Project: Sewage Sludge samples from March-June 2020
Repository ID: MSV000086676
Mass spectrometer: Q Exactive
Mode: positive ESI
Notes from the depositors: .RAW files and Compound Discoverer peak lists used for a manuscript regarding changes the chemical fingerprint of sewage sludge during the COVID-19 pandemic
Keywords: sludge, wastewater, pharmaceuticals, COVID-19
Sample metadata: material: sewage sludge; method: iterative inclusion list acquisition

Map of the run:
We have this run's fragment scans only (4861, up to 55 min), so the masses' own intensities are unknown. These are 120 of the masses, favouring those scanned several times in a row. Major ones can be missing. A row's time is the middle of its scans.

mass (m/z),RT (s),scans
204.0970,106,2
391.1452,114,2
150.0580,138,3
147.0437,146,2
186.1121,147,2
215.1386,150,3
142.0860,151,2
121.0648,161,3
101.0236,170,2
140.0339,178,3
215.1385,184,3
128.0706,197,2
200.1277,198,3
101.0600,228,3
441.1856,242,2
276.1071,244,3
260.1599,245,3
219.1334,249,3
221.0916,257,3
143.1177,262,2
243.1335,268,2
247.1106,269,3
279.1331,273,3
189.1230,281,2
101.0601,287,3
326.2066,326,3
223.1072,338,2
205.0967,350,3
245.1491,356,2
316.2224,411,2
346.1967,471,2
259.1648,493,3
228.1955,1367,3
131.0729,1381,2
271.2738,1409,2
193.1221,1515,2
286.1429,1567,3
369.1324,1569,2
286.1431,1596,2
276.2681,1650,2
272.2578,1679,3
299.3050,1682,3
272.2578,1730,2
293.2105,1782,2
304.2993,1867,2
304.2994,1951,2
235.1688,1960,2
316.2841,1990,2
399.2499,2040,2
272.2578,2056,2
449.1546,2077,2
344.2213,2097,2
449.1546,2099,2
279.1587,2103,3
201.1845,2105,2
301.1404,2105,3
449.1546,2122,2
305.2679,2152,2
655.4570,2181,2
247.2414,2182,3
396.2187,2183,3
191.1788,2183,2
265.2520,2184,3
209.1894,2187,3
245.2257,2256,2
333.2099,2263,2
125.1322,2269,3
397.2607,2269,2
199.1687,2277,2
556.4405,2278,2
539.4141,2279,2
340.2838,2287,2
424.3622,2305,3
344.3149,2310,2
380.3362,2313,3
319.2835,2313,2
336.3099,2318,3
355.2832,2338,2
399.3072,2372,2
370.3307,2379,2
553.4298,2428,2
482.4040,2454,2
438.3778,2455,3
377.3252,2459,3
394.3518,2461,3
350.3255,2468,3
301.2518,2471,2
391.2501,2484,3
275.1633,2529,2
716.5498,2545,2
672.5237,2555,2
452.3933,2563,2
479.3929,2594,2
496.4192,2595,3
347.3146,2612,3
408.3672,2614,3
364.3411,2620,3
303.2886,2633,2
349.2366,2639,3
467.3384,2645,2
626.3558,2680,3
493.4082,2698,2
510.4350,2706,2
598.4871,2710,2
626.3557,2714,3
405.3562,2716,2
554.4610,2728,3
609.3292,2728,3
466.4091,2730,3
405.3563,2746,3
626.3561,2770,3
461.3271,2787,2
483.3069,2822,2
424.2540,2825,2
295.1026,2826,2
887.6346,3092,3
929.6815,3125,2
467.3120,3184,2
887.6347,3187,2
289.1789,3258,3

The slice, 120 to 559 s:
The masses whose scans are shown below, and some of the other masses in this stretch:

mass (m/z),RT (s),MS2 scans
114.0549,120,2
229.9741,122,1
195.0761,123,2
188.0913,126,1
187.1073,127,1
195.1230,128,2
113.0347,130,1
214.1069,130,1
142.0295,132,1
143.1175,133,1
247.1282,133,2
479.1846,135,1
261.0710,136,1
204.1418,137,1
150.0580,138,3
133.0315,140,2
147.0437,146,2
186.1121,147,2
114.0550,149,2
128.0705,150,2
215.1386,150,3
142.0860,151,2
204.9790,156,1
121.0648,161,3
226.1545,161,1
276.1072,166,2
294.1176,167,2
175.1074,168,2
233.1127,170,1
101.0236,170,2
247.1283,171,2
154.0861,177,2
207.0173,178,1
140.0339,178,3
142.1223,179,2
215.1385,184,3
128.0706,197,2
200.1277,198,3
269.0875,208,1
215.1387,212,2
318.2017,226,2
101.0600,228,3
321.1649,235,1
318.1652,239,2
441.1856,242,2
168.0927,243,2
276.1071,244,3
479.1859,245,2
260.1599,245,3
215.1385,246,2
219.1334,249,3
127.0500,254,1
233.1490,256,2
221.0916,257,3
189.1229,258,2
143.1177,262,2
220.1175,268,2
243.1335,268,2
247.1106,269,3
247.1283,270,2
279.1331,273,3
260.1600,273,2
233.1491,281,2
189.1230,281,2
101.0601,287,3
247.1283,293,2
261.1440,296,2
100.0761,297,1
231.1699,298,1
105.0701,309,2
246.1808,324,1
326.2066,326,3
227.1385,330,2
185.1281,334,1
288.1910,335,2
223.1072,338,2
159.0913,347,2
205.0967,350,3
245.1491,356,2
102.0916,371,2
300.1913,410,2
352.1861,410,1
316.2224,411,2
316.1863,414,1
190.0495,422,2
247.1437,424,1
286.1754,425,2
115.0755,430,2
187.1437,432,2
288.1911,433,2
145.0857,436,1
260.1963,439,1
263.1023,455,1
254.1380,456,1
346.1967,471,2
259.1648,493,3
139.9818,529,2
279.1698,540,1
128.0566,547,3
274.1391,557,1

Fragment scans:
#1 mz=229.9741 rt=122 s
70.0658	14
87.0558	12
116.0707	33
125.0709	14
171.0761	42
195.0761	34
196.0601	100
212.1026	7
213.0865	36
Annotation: No annotation.

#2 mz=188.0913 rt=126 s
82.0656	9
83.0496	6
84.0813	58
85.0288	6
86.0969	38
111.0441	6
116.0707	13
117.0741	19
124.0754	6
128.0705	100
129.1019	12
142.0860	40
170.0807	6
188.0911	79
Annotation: The ion is C8H14NO4+.
Peak formulas, by exact mass: 188.0911: C8H14NO4+ (precursor); 170.0807: C8H12NO3+ loss of H2O; 142.0860: C7H12NO2+ loss of CH2O2; 128.0705: C6H10NO2+ loss of C2H4O2; 124.0754: C7H10NO+ loss of CH2O2 + H2O; 116.0707: C5H10NO2+ loss of C3H4O2; 111.0441: C6H7O2+ loss of C2H7NO2; 86.0969: C5H12N+; 85.0288: C4H5O2+; 84.0813: C5H10N+; 83.0496: C5H7O+; 82.0656: C5H8N+

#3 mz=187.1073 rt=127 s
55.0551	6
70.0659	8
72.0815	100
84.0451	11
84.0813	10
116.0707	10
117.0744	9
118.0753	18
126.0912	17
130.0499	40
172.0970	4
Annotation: Likely formula C8H14N2O3 ([M+H]+, ion C8H15N2O3+).
Peak formulas, by exact mass: 130.0499: C5H8NO3+ loss of C3H7N; 126.0912: C7H12NO+ loss of CH3NO2; 116.0707: C5H10NO2+ loss of C3H5NO; 84.0813: C5H10N+; 84.0451: C4H6NO+; 72.0815: C4H10N+; 70.0659: C4H8N+; 55.0551: C4H7+

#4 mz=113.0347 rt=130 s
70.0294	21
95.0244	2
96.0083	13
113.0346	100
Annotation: Likely Uracil, O=c1cc[nH]c(=O)[nH]1 (C4H4N2O2, [M+H]+). Likely class: Diazines.
Peak formulas, by exact mass: 113.0346: C4H5N2O2+ (precursor); 96.0083: C4H2NO2+ loss of NH3; 95.0244: C4H3N2O+ loss of H2O; 70.0294: C3H4NO+ loss of HNCO
Ranked candidates for C4H4N2O2 [M+H]+: 0.80 Uracil, O=c1cc[nH]c(=O)[nH]1; 0.20 other

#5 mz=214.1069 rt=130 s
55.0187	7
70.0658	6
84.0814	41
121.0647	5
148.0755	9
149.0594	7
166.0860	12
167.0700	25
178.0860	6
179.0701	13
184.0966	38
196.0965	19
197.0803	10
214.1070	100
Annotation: Likely formula C10H15NO4 ([M+H]+, ion C10H16NO4+).
Peak formulas, by exact mass: 214.1070: C10H16NO4+ (precursor); 196.0965: C10H14NO3+ loss of H2O; 184.0966: C9H14NO3+ loss of CH2O; 179.0701: C10H11O3+ loss of H2O + NH3; 178.0860: C10H12NO2+ loss of 2 H2O; 167.0700: C9H11O3+ loss of CH5NO; 166.0860: C9H12NO2+ loss of CH4O2; 149.0594: C9H9O2+; 148.0755: C9H10NO+; 121.0647: C8H9O+ loss of C2H7NO3; 84.0814: C5H10N+; 70.0658: C4H8N+; 55.0187: C3H3O+

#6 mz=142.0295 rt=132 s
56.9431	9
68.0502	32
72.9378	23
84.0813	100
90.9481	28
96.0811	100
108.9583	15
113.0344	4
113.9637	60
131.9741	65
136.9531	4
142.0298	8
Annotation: No confident match or formula.

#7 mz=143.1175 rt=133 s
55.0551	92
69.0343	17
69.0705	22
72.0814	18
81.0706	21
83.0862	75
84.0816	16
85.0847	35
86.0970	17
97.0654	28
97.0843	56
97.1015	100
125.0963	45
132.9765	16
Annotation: The ion is C7H15N2O+.
Peak formulas, by exact mass: 97.0654: C6H9O+ loss of CH6N2; 86.0970: C5H12N+ loss of C2H3NO; 84.0816: C5H10N+ loss of C2H5NO; 83.0862: C6H11+ loss of CH4N2O; 81.0706: C6H9+ loss of CH6N2O; 72.0814: C4H10N+ loss of C3H5NO; 69.0705: C5H9+ loss of C2H6N2O; 69.0343: C4H5O+ loss of C3H10N2; 55.0551: C4H7+ loss of C3H8N2O

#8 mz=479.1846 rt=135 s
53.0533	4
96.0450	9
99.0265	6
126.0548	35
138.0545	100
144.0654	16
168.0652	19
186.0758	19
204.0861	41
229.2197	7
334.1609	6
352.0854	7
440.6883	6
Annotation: Likely (NAG)(NAM)-None, CC(=O)NC1C(OC2C(CO)OC(O)C(NC(C)=O)C2OC(C)C(=O)O)OC(CO)C(O)C1O or a close isomer (C19H32N2O13, [M+H-H2O]+). Likely class: Organooxygen compounds.
Peak formulas, by exact mass: 204.0861: C8H14NO5+; 186.0758: C8H12NO4+; 168.0652: C8H10NO3+; 144.0654: C6H10NO3+; 138.0545: C7H8NO2+; 126.0548: C6H8NO2+; 96.0450: C5H6NO+
Ranked candidates: 0.47 (NAG)(NAM)-None, CC(=O)NC1C(OC2C(CO)OC(O)C(NC(C)=O)C2OC(C)C(=O)O)OC(CO)C(O)C1O as [M+H-H2O]+; 0.07 (NAG)(anNAM)-None, CC(=O)NC1C(OC2C3COC(O3)C(NC(C)=O)C2OC(C)C(=O)O)OC(CO)C(O)C1O as [M+H]+; 0.07 beta-MurNAc-(1->4)-GlcpNAc, CC(=O)NC1C(O)OC(CO)C(OC2OC(CO)C(O)C(OC(C)C(=O)O)C2NC(C)=O)C1O as [M+H-H2O]+; 0.03 CC(=O)NC1C(OC(=O)C(C)OC2C(O)C(CO)OC(O)C2NC(C)=O)OC(CO)C(O)C1O as [M+H-H2O]+; 0.36 other

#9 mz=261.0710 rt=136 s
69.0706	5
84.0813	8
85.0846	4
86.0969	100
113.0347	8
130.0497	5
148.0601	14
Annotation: Level 4: C9H12N2O7 | [M+H]+.
Peak formulas, by exact mass: 148.0601: C5H10NO4+; 130.0497: C5H8NO3+; 113.0347: C4H5N2O2+; 84.0813: C5H10N+; 69.0706: C5H9+

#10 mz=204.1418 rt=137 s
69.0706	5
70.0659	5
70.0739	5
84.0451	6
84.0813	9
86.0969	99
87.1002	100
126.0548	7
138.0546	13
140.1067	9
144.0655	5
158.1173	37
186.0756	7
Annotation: Likely formula C10H21NOS ([M+H]+, ion C10H22NOS+). Some main peaks are unassigned, so the spectrum may be mixed.

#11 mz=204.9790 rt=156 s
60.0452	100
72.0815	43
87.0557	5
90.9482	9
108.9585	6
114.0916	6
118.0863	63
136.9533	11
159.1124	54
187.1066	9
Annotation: Not annotated.

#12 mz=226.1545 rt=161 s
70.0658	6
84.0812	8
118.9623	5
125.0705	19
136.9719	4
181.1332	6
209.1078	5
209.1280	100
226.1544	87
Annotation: Likely formula C11H19N3O2 ([M+H]+, ion C11H20N3O2+). Likely class: Carboxylic acids and derivatives.
Peak formulas, by exact mass: 226.1544: C11H20N3O2+ (precursor); 209.1280: C11H17N2O2+ loss of NH3; 181.1332: C10H17N2O+ loss of CH3NO; 125.0705: C6H9N2O+; 84.0812: C5H10N+; 70.0658: C4H8N+
Ranked candidates for C11H19N3O2 [M+H]+: 0.40 NCCCCC1NC(=O)C2CCCN2C1=O; 0.60 other

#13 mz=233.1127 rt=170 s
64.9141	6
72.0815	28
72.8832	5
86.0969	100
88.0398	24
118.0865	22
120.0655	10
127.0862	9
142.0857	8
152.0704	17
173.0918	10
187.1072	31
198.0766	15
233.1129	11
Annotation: Likely formula C9H16N2O5 ([M+H]+, ion C9H17N2O5+). Likely class: Carboxylic acids and derivatives.
Peak formulas, by exact mass: 233.1129: C9H17N2O5+ (precursor); 198.0766: C9H12NO4+ loss of H2O + NH3; 187.1072: C8H15N2O3+ loss of CH2O2; 173.0918: C7H13N2O3+ loss of C2H4O2; 152.0704: C8H10NO2+; 142.0857: C7H12NO2+ loss of C2H5NO3; 127.0862: C6H11N2O+; 120.0655: C4H10NO3+; 118.0865: C5H12NO2+; 88.0398: C3H6NO2+; 86.0969: C5H12N+; 72.0815: C4H10N+
Ranked candidates for C9H16N2O5 [M+H]+: 0.18 Aspartyl-Valine, CC(C)C(NC(=O)C(N)CC(=O)O)C(=O)O; 0.82 other

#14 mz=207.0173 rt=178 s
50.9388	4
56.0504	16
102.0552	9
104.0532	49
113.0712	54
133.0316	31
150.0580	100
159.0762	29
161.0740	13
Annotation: By mass alone: 102.0552 C4H8NO2+.

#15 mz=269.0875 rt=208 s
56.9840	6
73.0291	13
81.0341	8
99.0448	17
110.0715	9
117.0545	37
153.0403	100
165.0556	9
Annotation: Likely formula C10H12N4O5 ([M+H]+, ion C10H13N4O5+). Likely class: Purine nucleosides.
Peak formulas, by exact mass: 153.0403: C5H5N4O2+; 117.0545: C5H9O3+; 110.0715: C5H8N3+; 99.0448: C5H7O2+; 81.0341: C5H5O+; 73.0291: C3H5O2+
Ranked candidates for C10H12N4O5 [M+H]+: 0.06 O=c1[nH]c(=O)c2ncn(C3CC(O)C(CO)O3)c2[nH]1; 0.04 xanthosine, O=c1nc(O)c2c(ncn2C2CC(O)C(CO)O2)[nH]1; 0.90 other

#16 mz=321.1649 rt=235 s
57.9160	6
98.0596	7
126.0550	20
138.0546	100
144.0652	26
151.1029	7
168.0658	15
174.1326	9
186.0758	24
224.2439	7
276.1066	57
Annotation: The ion is C13H25N2O7+. Likely class: Organooxygen compounds.
Peak formulas, by exact mass: 186.0758: C8H12NO4+; 168.0658: C8H10NO3+; 144.0652: C6H10NO3+; 138.0546: C7H8NO2+; 126.0550: C6H8NO2+; 98.0596: C5H8NO+

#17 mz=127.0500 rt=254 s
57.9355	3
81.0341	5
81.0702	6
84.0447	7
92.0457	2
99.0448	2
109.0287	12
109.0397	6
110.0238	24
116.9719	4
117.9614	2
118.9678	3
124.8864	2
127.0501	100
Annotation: Likely formula C5H6N2O2 ([M+H]+, ion C5H7N2O2+). Likely class: Diazines.
Peak formulas, by exact mass: 127.0501: C5H7N2O2+ (precursor); 110.0238: C5H4NO2+ loss of NH3; 109.0397: C5H5N2O+ loss of H2O; 84.0447: C4H6NO+ loss of HNCO
Ranked candidates for C5H6N2O2 [M+H]+: 0.39 Thymine, Cc1cnc(O)nc1O; 0.08 6-methyl-1H-pyrimidine-2,4-dione, Cc1cc(=O)[nH]c(=O)[nH]1; 0.04 2-amino-6-methyl-1,3-oxazin-4-one, Cc1cc(=O)nc(N)o1; 0.49 other

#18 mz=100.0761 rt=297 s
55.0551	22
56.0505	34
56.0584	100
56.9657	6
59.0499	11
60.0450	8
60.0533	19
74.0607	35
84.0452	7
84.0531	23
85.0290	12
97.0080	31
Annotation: Neutral losses: CH3NO to 55.0551.

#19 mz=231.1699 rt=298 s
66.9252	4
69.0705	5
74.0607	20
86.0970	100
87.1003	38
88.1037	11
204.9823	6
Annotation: Likely formula C11H22N2O3 ([M+H]+, ion C11H23N2O3+). Likely class: Carboxylic acids and derivatives.
Peak formulas, by exact mass: 86.0970: C5H12N+; 74.0607: C3H8NO+; 69.0705: C5H9+
Ranked candidates for C11H22N2O3 [M+H]+: 0.10 H-Ile-Val-OH, CCC(C)C(N)C(=O)NC(C(=O)O)C(C)C; 0.90 other

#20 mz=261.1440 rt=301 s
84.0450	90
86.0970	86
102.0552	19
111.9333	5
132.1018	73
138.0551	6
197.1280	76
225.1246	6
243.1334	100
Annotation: Likely formula C11H20N2O5 ([M+H]+, ion C11H21N2O5+). Likely class: Carboxylic acids and derivatives.
Peak formulas, by exact mass: 225.1246: C11H17N2O3+ loss of 2 H2O; 197.1280: C10H17N2O2+ loss of CH2O2 + H2O; 138.0551: C7H8NO2+; 132.1018: C6H14NO2+; 102.0552: C4H8NO2+; 86.0970: C5H12N+; 84.0450: C4H6NO+
Ranked candidates for C11H20N2O5 [M+H]+: 0.43 glutamylisoleucine, CCC(C)C(NC(=O)C(N)CCC(=O)O)C(=O)O; 0.03 Glu-Leu, CC(C)CC(NC(=O)C(N)CCC(=O)O)C(=O)O; 0.03 gamma-Glu-Ile, CCC(C)C(NC(=O)CCC(N)C(=O)O)C(=O)O; 0.51 other

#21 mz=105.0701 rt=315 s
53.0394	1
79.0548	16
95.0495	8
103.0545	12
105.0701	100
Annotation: The ion is C8H9+.

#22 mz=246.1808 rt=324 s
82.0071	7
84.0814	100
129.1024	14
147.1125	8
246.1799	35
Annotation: Likely formula C11H23N3O3 ([M+H]+, ion C11H24N3O3+). Likely class: Carboxylic acids and derivatives.
Peak formulas, by exact mass: 246.1799: C11H24N3O3+ (precursor); 147.1125: C6H15N2O2+ loss of C5H9NO; 129.1024: C6H13N2O+; 84.0814: C5H10N+
Ranked candidates for C11H23N3O3 [M+H]+: 0.40 Lysylvaline, CC(C)C(NC(=O)C(N)CCCCN)C(=O)O; 0.60 other

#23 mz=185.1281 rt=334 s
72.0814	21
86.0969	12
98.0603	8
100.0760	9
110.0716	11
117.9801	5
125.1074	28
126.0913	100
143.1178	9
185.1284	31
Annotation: The ion is C9H17N2O2+.
Peak formulas, by exact mass: 185.1284: C9H17N2O2+ (precursor); 143.1178: C7H15N2O+ loss of C2H2O; 126.0913: C7H12NO+ loss of C2H5NO; 125.1074: C7H13N2+ loss of C2H4O2; 100.0760: C5H10NO+ loss of C4H7NO; 98.0603: C5H8NO+ loss of C4H9NO; 86.0969: C5H12N+ loss of C4H5NO2; 72.0814: C4H10N+

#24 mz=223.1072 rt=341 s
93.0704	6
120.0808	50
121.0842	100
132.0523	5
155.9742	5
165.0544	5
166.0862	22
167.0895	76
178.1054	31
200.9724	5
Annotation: The ion is C11H15N2O3+. Some main peaks are unassigned, so the spectrum may be mixed.

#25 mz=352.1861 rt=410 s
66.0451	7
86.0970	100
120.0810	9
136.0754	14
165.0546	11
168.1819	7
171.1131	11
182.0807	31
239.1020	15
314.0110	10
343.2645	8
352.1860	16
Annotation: Likely formula C17H25N3O5 ([M+H]+, ion C17H26N3O5+). Likely class: Polypeptides.
Peak formulas, by exact mass: 352.1860: C17H26N3O5+ (precursor); 182.0807: C9H12NO3+; 171.1131: C8H15N2O2+; 165.0546: C9H9O3+; 136.0754: C8H10NO+; 120.0810: C8H10N+; 86.0970: C5H12N+
Ranked candidates for C17H25N3O5 [M+H]+: 0.47 Ile-Gly-Tyr, CCC(C)C(N)C(=O)NCC(=O)NC(Cc1ccc(O)cc1)C(=O)O; 0.05 Gly-Leu-Tyr, CC(C)CC(NC(=O)CN)C(=O)NC(Cc1ccc(O)cc1)C(=O)O; 0.03 Leu-Gly-Tyr, CC(C)CC(N)C(=O)NCC(=O)NC(Cc1ccc(O)cc1)C(=O)O; 0.45 other

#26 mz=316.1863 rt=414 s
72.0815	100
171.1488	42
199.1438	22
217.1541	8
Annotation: Likely formula C14H25N3O5 ([M+H]+, ion C14H26N3O5+).
Peak formulas, by exact mass: 199.1438: C10H19N2O2+; 171.1488: C9H19N2O+; 72.0815: C4H10N+

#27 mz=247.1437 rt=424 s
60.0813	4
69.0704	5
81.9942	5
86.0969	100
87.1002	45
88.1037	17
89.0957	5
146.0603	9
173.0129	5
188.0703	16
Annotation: The ion is C14H19N2O2+.
Peak formulas, by exact mass: 188.0703: C11H10NO2+ loss of C3H9N; 146.0603: C9H8NO+; 89.0957: C5H13O+; 86.0969: C5H12N+; 69.0704: C5H9+; 60.0813: C3H10N+

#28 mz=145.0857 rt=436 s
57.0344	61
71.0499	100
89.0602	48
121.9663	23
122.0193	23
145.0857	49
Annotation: The ion is C7H13O3+.
Peak formulas, by exact mass: 145.0857: C7H13O3+ (precursor); 89.0602: C4H9O2+ loss of C3H4O; 71.0499: C4H7O+ loss of C3H6O2; 57.0344: C3H5O+ loss of C4H8O2

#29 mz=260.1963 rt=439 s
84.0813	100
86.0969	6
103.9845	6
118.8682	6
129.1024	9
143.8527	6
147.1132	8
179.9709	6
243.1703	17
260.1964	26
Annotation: H-Lys-Leu-OH, C12H25N3O3, [M+H]+, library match (level 2). SMILES CC(C)CC(NC(=O)C(N)CCCCN)C(=O)O A positional isomer or stereoisomer could give the same spectrum. (Organic acids and derivatives > Carboxylic acids and derivatives).
Peak formulas, by exact mass: 260.1964: C12H26N3O3+ (precursor); 243.1703: C12H23N2O3+ loss of NH3; 147.1132: C6H15N2O2+; 129.1024: C6H13N2O+; 86.0969: C5H12N+; 84.0813: C5H10N+

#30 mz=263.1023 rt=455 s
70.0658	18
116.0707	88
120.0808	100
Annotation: Ion formula probably C13H15N2O4+. Likely class: Carboxylic acids and derivatives.
Peak formulas, by exact mass: 120.0808: C8H10N+; 116.0707: C5H10NO2+; 70.0658: C4H8N+
Ranked candidates for C13H14N2O4 [M+H]+: 0.07 O=C(O)CC1NC(=O)C(Cc2ccccc2)NC1=O; 0.04 6-amino-3-benzyl-1,4-oxazocane-2,5,8-trione, NC1CC(=O)OC(=O)C(Cc2ccccc2)NC1=O; 0.89 other

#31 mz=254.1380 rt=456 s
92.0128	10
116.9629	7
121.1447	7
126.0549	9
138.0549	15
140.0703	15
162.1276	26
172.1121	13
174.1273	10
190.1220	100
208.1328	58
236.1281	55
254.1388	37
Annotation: Likely formula C13H19NO4 ([M+H]+, ion C13H20NO4+).
Peak formulas, by exact mass: 254.1388: C13H20NO4+ (precursor); 236.1281: C13H18NO3+ loss of H2O; 208.1328: C12H18NO2+ loss of CH2O2; 174.1273: C12H16N+ loss of CH4O4; 172.1121: C12H14N+; 162.1276: C11H16N+ loss of C2H4O4; 140.0703: C7H10NO2+; 138.0549: C7H8NO2+; 126.0549: C6H8NO2+

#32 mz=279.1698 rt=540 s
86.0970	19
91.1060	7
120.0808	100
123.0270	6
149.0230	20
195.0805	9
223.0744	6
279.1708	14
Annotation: Likely formula C15H22N2O3 ([M+H]+, ion C15H23N2O3+). Likely class: Carboxylic acids and derivatives.
Peak formulas, by exact mass: 279.1708: C15H23N2O3+ (precursor); 149.0230: C8H5O3+; 120.0808: C8H10N+; 86.0970: C5H12N+
Ranked candidates for C15H22N2O3 [M+H]+: 0.12 H-Leu-Phe-OH, CC(C)CC(N)C(=O)NC(Cc1ccccc1)C(=O)O; 0.06 H-Phe-Leu-OH, CC(C)CC(NC(=O)C(N)Cc1ccccc1)C(=O)O; 0.05 H-Ile-Phe, CCC(C)C(N)C(=O)NC(Cc1ccccc1)C(=O)O; 0.03 Phenylalanylisoleucine, CCC(C)C(NC(=O)C(N)Cc1ccccc1)C(=O)O; 0.74 other

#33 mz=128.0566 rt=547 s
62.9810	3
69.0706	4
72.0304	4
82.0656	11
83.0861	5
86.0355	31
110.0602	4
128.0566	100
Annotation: Likely formula C3H5N5O ([M+H]+, ion C3H6N5O+). Likely class: Triazines.
Ranked candidates for C3H5N5O [M+H]+: 0.42 Ammeline, Nc1nc(N)nc(O)n1; 0.58 other

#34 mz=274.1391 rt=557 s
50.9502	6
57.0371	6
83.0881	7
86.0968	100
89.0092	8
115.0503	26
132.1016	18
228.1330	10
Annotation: Likely formula C11H19N3O5 ([M+H]+, ion C11H20N3O5+). Likely class: Carboxylic acids and derivatives.
Peak formulas, by exact mass: 132.1016: C6H14NO2+; 115.0503: C4H7N2O2+; 86.0968: C5H12N+

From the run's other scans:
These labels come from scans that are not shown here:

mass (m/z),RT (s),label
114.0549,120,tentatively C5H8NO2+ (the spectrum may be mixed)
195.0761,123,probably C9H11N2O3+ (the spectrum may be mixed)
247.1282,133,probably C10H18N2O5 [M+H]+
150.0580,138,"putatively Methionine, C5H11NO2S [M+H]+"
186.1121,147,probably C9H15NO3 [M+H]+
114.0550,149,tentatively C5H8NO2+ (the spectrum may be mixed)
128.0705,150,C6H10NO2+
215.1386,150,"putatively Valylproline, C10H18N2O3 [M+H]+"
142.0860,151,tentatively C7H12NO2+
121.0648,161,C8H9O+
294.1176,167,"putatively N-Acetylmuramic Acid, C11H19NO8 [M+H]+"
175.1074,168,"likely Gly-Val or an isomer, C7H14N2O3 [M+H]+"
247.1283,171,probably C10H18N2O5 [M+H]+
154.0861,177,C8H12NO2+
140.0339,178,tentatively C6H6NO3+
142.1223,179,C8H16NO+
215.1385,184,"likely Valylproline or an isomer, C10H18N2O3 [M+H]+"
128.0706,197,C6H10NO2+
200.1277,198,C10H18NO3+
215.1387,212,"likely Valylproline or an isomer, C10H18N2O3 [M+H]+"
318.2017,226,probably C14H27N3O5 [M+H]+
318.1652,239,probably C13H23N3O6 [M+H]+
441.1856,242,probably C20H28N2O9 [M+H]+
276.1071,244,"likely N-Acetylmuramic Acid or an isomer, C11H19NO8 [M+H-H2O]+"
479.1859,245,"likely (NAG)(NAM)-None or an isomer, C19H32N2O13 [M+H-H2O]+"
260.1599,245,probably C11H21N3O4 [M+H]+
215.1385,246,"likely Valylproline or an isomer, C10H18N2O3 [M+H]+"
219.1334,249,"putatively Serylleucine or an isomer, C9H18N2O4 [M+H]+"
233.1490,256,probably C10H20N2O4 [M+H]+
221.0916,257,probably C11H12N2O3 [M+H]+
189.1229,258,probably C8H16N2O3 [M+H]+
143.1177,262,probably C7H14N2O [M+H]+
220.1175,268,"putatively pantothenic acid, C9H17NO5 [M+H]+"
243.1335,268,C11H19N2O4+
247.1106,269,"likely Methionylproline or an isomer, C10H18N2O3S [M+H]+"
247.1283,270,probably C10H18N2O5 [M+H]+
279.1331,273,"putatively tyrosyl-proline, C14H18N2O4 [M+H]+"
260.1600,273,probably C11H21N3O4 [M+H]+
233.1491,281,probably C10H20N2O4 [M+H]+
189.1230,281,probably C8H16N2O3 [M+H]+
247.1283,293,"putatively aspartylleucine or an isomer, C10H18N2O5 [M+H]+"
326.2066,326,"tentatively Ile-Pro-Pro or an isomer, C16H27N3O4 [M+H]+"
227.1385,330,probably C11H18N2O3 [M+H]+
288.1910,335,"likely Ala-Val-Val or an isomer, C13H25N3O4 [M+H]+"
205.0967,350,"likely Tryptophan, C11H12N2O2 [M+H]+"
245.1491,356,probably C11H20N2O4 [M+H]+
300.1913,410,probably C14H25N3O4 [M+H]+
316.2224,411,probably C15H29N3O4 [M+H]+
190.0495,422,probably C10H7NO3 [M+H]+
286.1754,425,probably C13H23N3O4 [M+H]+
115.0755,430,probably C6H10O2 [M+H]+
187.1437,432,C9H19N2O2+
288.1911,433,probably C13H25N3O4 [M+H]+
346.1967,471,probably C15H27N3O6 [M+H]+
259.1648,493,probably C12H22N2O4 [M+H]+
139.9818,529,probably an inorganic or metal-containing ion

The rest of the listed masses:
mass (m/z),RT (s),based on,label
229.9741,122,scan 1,no label
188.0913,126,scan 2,C8H14NO4+
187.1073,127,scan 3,probably C8H14N2O3 [M+H]+
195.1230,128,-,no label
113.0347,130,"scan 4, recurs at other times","likely Uracil, C4H4N2O2 [M+H]+ (perhaps background, or a peak's tail)"
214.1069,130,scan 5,probably C10H15NO4 [M+H]+
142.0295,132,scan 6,no label
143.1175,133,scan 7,C7H15N2O+
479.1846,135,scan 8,"likely (NAG)(NAM)-None or an isomer, C19H32N2O13 [M+H-H2O]+"
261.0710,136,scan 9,probably C9H12N2O7 [M+H]+
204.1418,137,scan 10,probably C10H21NOS [M+H]+ (the spectrum may be mixed)
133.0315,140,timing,probably [M+H-NH3]+ of the molecule that gives 150.0580 (putatively Methionine)
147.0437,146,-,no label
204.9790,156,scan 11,no label
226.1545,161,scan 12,probably C11H19N3O2 [M+H]+
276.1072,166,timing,probably [M+H-H2O]+ of the molecule that gives 294.1176 (putatively N-Acetylmuramic Acid)
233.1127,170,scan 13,probably C9H16N2O5 [M+H]+
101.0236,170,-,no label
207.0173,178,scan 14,no label
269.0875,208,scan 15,probably C10H12N4O5 [M+H]+
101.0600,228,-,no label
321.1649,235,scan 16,C13H25N2O7+
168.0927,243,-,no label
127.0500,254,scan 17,probably C5H6N2O2 [M+H]+
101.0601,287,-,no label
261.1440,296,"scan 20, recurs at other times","probably C11H20N2O5 [M+H]+ (perhaps background, or a peak's tail)"
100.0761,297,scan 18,no label
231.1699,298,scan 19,probably C11H22N2O3 [M+H]+
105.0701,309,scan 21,probably C8H9+
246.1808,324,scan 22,probably C11H23N3O3 [M+H]+
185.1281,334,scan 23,C9H17N2O2+
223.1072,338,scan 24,probably C11H15N2O3+ (the spectrum may be mixed)
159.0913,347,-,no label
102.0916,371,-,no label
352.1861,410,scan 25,probably C17H25N3O5 [M+H]+
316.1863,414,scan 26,probably C14H25N3O5 [M+H]+
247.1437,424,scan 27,C14H19N2O2+
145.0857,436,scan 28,C7H13O3+
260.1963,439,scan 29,"putatively H-Lys-Leu-OH or an isomer, C12H25N3O3 [M+H]+"
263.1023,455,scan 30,tentatively C13H15N2O4+
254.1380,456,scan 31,probably C13H19NO4 [M+H]+
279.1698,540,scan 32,probably C15H22N2O3 [M+H]+
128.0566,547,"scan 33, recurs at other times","probably C3H5N5O [M+H]+ (perhaps background, or a peak's tail)"
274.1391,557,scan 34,probably C11H19N3O5 [M+H]+

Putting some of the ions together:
- At 138 s, 2 masses probably come from one molecule, putatively Methionine (C5H11NO2S): 150.0580 [M+H]+ and 133.0315 [M+H-NH3]+.
- At 167 s, 2 masses probably come from one molecule, putatively N-Acetylmuramic Acid (C11H19NO8): 294.1176 [M+H]+ and 276.1072 [M+H-H2O]+.